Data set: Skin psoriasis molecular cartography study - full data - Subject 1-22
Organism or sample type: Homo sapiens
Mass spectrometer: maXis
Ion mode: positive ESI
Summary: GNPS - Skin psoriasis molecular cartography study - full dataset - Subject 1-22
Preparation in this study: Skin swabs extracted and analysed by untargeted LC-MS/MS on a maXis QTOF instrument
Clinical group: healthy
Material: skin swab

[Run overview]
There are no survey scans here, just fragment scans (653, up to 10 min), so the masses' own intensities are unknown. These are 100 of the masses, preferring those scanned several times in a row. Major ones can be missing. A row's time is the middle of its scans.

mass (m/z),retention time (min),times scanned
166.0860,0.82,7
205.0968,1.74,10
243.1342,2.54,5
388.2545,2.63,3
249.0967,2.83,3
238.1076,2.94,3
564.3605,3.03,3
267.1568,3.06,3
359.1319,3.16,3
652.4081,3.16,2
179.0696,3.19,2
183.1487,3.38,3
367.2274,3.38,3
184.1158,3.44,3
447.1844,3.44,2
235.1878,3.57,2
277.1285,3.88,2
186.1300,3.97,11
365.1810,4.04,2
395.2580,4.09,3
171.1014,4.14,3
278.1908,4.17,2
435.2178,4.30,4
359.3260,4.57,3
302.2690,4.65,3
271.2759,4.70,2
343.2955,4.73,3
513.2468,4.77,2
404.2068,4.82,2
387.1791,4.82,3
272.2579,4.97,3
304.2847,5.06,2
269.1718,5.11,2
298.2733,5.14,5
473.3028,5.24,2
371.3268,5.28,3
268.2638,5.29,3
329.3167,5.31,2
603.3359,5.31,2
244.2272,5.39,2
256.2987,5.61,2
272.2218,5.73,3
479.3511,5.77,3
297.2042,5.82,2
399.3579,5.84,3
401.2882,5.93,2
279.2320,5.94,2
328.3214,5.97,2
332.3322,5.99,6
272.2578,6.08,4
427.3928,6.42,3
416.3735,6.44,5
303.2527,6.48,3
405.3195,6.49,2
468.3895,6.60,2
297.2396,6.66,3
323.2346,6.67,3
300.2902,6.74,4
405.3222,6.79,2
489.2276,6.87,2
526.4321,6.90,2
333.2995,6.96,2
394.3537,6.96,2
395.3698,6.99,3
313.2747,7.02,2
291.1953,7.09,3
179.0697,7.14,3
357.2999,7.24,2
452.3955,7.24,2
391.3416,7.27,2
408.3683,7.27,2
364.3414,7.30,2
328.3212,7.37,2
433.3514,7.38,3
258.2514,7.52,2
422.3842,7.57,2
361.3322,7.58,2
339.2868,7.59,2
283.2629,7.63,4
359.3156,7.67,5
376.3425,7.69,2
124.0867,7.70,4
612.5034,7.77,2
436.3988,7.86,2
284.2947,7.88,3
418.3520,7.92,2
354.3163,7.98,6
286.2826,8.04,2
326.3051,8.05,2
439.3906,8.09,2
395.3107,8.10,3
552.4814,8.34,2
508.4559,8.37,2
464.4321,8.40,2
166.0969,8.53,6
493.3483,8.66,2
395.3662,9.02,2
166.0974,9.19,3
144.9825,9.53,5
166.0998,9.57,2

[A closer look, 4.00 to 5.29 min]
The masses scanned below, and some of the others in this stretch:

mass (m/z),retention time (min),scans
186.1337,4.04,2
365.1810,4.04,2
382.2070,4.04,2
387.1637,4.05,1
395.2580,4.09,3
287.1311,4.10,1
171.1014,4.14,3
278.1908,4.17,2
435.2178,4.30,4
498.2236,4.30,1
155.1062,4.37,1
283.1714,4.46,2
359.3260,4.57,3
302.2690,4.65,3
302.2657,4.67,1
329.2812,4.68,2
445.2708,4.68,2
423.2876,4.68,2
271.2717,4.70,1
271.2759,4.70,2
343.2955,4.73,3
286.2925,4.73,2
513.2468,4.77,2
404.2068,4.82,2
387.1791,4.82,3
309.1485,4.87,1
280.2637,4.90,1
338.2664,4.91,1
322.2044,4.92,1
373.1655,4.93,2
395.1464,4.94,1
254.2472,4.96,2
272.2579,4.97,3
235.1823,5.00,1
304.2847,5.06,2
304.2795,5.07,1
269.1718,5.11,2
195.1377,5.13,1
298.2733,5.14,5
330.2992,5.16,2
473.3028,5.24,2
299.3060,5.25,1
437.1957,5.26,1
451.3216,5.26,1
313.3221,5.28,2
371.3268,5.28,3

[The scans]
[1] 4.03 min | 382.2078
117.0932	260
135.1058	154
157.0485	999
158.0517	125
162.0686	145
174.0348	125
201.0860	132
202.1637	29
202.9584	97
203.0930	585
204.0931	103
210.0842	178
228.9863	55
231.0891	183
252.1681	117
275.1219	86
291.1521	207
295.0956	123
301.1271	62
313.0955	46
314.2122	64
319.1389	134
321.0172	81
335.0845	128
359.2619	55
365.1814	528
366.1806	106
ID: The ion is C16H32NO9+. A better scan would help confirm this.
Fragment ions: 157.0485 C7H9O4+; 162.0686 C10H10O2+•; 203.0930 C12H13NO2+•; 204.0931 C16H12+•; 301.1271 C14H21O7+; 319.1389 C14H23O8+; 365.1814 C16H29O9+ (NH3 lost)

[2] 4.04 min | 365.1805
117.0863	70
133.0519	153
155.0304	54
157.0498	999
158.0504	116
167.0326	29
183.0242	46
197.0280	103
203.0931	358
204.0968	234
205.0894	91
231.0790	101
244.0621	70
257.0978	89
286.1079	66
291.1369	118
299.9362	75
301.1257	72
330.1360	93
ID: Likely formula C16H28O9 ([M+H]+, ion C16H29O9+). Likely class: Carboxylic acids and derivatives. This ion alone may not settle the call.
Fragment ions: 157.0498 C7H9O4+; 197.0280 C5H9O8+; 301.1257 C14H21O7+

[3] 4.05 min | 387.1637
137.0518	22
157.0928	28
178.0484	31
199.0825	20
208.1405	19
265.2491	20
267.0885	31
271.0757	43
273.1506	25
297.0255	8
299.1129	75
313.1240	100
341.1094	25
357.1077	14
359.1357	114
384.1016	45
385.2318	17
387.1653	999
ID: Elutes with scan 2, and together they fit one molecule, C16H28O9, as [M+H]+ there and [M+Na]+ here. That would make the ion C16H28NaO9+.

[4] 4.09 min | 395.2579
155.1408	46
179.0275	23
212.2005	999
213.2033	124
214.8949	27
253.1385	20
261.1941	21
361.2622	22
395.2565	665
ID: Ion formula probably C18H39N2O5S+. A better scan would help confirm this.
Fragment ions: 212.2005 C13H26NO+; 395.2565 precursor
Chance of each structure for C18H38N2O5S [M+H]+: CCCCCCCCCC(=O)NCCC[N+](C)(C)CC(O)CS(=O)(=O)[O-]: 23%; none of these: 77%

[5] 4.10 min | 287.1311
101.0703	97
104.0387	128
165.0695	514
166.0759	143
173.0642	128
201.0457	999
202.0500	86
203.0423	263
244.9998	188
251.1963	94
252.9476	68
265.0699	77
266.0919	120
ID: Likely 1-[(4-Chlorophenyl)phenylmethyl]piperazine, Clc1ccc(C(c2ccccc2)N2CCNCC2)cc1 (C17H19ClN2, [M+H]+). Likely class: Benzene and substituted derivatives.
Fragment ions: 165.0695 C13H9+; 201.0457 C13H10Cl+ (C4H10N2 lost)
Chance of each structure for C17H19ClN2 [M+H]+: 1-[(4-Chlorophenyl)phenylmethyl]piperazine, Clc1ccc(C(c2ccccc2)N2CCNCC2)cc1: 71%; 1-[(2-chlorophenyl)-phenylmethyl]piperazine, Clc1ccccc1C(c1ccccc1)N1CCNCC1: 10%; none of these: 19%

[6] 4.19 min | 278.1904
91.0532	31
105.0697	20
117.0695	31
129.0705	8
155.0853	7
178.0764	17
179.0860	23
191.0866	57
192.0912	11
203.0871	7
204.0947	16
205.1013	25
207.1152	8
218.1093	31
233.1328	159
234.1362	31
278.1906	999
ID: Level 2: Amitriptyline | C20H23N | [M+H]+ | CN(C)CCC=C1c2ccccc2CCc2ccccc21. Compound class: Dibenzocycloheptenes.
Fragment ions: 91.0532 C7H7+ benzyl/tropylium; 105.0697 C8H9+; 117.0695 C9H9+; 129.0705 C10H9+; 155.0853 C12H11+; 178.0764 C14H10+•; 179.0860 C14H11+ (C6H13N lost); 191.0866 C15H11+ (C5H13N lost); 205.1013 C16H13+ (C4H11N lost); 207.1152 C16H15+ (C4H9N lost); 218.1093 C17H14+•; 233.1328 C18H17+ (C2H7N lost); 278.1906 precursor

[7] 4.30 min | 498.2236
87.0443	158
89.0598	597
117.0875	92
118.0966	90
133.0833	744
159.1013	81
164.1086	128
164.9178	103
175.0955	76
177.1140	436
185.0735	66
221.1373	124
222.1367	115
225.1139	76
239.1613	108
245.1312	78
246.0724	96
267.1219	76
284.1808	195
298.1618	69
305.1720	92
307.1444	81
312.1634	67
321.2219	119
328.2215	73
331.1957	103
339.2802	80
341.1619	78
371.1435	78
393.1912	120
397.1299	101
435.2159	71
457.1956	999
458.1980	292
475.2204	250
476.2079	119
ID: Low-mass fragments fit 118.0966 C4H12N3O+, 89.0598 C4H9O2+, 87.0443 C4H7O2+. Often a marker: 89.0598 (polyethylene glycol unit); isomers are possible.

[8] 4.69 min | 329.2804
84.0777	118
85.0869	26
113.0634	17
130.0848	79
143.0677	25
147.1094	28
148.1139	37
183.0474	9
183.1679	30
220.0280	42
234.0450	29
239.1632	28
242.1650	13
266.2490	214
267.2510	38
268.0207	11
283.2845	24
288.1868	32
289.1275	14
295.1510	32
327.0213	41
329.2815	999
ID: [M+H]+ of C18H36N2O3; a weak lead is Lys-C12:0, CCCCCCCCCCCC(=O)NC(CCCCN)C(=O)O or something close to it.

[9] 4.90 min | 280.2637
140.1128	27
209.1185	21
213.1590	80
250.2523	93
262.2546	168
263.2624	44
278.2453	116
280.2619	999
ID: The ion is C18H34NO+.
Fragment ions: 250.2523 C17H32N+ (CH2O lost); 262.2546 C18H32N+ (H2O lost); 280.2619 precursor

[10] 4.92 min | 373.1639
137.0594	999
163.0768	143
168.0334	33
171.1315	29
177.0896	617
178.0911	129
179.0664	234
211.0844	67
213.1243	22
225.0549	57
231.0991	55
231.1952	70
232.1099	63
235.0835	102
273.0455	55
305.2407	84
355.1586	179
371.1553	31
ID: [M+H]+ of C21H24O6; a weak lead is Tetrahydrocurcumin, COc1cc(CCC(=O)CC(=O)CCc2ccc(O)c(OC)c2)ccc1O or something close to it. This ion alone may not settle the call.
Fragment ions: 137.0594 C8H9O2+; 177.0896 C11H13O2+; 225.0549 C14H9O3+

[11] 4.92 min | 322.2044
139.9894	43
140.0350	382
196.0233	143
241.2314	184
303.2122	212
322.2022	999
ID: The ion is C15H32NO4S+. A better scan would help confirm this.

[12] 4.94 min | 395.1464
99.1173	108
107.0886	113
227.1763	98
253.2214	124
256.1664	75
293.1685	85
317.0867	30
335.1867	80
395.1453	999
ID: Elutes with scan 10, and the two masses fit one molecule, C21H24O6, as [M+H]+ there and [M+Na]+ here. The ion is then C21H24NaO6+.

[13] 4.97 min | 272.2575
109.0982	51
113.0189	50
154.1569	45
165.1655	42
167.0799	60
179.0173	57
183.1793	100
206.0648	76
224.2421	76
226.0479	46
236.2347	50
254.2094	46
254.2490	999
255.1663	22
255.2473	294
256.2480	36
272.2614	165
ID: Likely formula C16H33NO2 ([M+H]+, ion C16H34NO2+). A better scan would help confirm this.
Fragment ions: 254.2490 C16H32NO+ (H2O lost)

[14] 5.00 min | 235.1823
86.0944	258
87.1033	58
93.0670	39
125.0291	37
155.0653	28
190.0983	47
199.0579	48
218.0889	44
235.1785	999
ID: The ion is C14H23N2O+. A better scan would help confirm this.

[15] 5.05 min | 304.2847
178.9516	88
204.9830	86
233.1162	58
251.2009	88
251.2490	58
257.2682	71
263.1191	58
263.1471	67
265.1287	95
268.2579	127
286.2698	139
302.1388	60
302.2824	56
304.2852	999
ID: Ion formula probably C17H38NO3+. A better scan would help confirm this.

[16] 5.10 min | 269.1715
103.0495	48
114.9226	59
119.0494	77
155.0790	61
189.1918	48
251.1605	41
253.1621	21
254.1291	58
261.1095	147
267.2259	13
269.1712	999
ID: The ion is C13H26NaO4+. This ion alone may not settle the call.

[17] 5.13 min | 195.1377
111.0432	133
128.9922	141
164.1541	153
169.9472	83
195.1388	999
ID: Likely formula C12H18O2 ([M+H]+, ion C12H19O2+).

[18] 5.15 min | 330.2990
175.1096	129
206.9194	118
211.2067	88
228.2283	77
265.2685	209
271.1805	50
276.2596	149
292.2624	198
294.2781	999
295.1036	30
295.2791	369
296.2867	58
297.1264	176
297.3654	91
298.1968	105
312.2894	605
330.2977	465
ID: The ion is C19H40NO3+. A better scan would help confirm this.
Fragment ions: 211.2067 C14H27O+; 294.2781 C19H36NO+ (2 H2O lost); 312.2894 C19H38NO2+ (H2O lost); 330.2977 precursor

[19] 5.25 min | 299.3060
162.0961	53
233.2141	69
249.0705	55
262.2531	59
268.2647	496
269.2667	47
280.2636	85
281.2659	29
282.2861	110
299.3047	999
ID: Ion formula probably C18H39N2O+.
Fragment ions: 268.2647 C17H34NO+ (CH5N lost); 299.3047 precursor
Chance of each structure for C18H38N2O [M+H]+: N-[3-(methylamino)propyl]tetradecanamide, CCCCCCCCCCCCCC(=O)NCCCNC: 13%; none of these: 87%

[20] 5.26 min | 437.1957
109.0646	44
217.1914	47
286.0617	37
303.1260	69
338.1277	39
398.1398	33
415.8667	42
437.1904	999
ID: Ion formula probably C24H30NaO6+. This ion alone may not settle the call.

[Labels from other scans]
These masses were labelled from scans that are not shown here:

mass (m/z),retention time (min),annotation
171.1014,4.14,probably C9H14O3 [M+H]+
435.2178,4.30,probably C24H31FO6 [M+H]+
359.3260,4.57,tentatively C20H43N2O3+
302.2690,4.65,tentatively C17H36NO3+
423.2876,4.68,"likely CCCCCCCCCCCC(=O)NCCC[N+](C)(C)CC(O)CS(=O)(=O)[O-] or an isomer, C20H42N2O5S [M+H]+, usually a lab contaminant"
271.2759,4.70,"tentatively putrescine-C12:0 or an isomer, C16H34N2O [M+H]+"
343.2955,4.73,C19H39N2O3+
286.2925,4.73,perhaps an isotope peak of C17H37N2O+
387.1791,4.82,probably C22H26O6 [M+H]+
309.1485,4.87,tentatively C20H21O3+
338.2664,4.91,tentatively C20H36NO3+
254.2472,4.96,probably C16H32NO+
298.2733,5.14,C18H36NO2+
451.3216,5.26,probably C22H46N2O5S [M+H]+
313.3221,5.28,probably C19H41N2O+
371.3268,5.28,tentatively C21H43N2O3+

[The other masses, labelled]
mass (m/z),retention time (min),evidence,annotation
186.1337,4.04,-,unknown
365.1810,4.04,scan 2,probably C16H28O9 [M+H]+
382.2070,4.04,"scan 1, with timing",probably [M+NH4]+ of the molecule that gives 365.1810 (C16H28O9)
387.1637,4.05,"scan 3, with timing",probably [M+Na]+ of the molecule that gives 365.1810 (C16H28O9)
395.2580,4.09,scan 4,tentatively C18H39N2O5S+
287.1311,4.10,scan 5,"likely 1-[(4-Chlorophenyl)phenylmethyl]piperazine, C17H19ClN2 [M+H]+"
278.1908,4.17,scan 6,"putatively Amitriptyline, C20H23N [M+H]+"
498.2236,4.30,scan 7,unknown
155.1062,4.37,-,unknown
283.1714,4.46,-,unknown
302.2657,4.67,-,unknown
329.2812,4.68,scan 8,"tentatively Lys-C12:0 or an isomer, C18H36N2O3 [M+H]+"
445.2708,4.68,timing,"probably [M+Na]+ of the molecule that gives 423.2876 (C20H42N2O5S), usually a lab contaminant"
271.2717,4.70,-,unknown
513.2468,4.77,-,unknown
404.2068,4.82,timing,probably [M+NH4]+ of the molecule that gives 387.1791 (C22H26O6)
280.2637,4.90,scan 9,C18H34NO+
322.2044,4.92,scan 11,probably C15H32NO4S+
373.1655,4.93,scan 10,"tentatively Tetrahydrocurcumin or an isomer, C21H24O6 [M+H]+"
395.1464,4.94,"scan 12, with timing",probably [M+Na]+ of the molecule that gives 373.1655 (tentatively Tetrahydrocurcumin or an isomer)
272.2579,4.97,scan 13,probably C16H33NO2 [M+H]+
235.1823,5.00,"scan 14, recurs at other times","probably C14H23N2O+ (perhaps background, or a peak's tail)"
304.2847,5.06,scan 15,tentatively C17H38NO3+
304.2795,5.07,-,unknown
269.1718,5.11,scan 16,probably C13H26NaO4+
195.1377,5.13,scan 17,probably C12H18O2 [M+H]+
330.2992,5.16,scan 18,probably C19H40NO3+
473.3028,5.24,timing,probably [M+Na]+ of the molecule that gives 451.3216 (C22H46N2O5S)
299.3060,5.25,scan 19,tentatively C18H39N2O+
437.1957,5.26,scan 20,tentatively C24H30NaO6+

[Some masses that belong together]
- At 4.04 min, 3 masses probably come from one molecule, C16H28O9: 365.1810 [M+H]+, 387.1637 [M+Na]+ and 382.2070 [M+NH4]+.
- At 4.68 min, 2 masses probably come from one molecule, likely CCCCCCCCCCCC(=O)NCCC[N+](C)(C)CC(O)CS(=O)(=O)[O-] or an isomer (C20H42N2O5S), usually a lab contaminant: 423.2876 [M+H]+ and 445.2708 [M+Na]+.
- At 4.82 min, 2 masses probably come from one molecule, C22H26O6: 387.1791 [M+H]+ and 404.2068 [M+NH4]+.
- At 4.93 min, 2 masses probably come from one molecule, tentatively Tetrahydrocurcumin or an isomer (C21H24O6): 373.1655 [M+H]+ and 395.1464 [M+Na]+.
- At 5.26 min, 2 masses probably come from one molecule, C22H46N2O5S: 451.3216 [M+H]+ and 473.3028 [M+Na]+.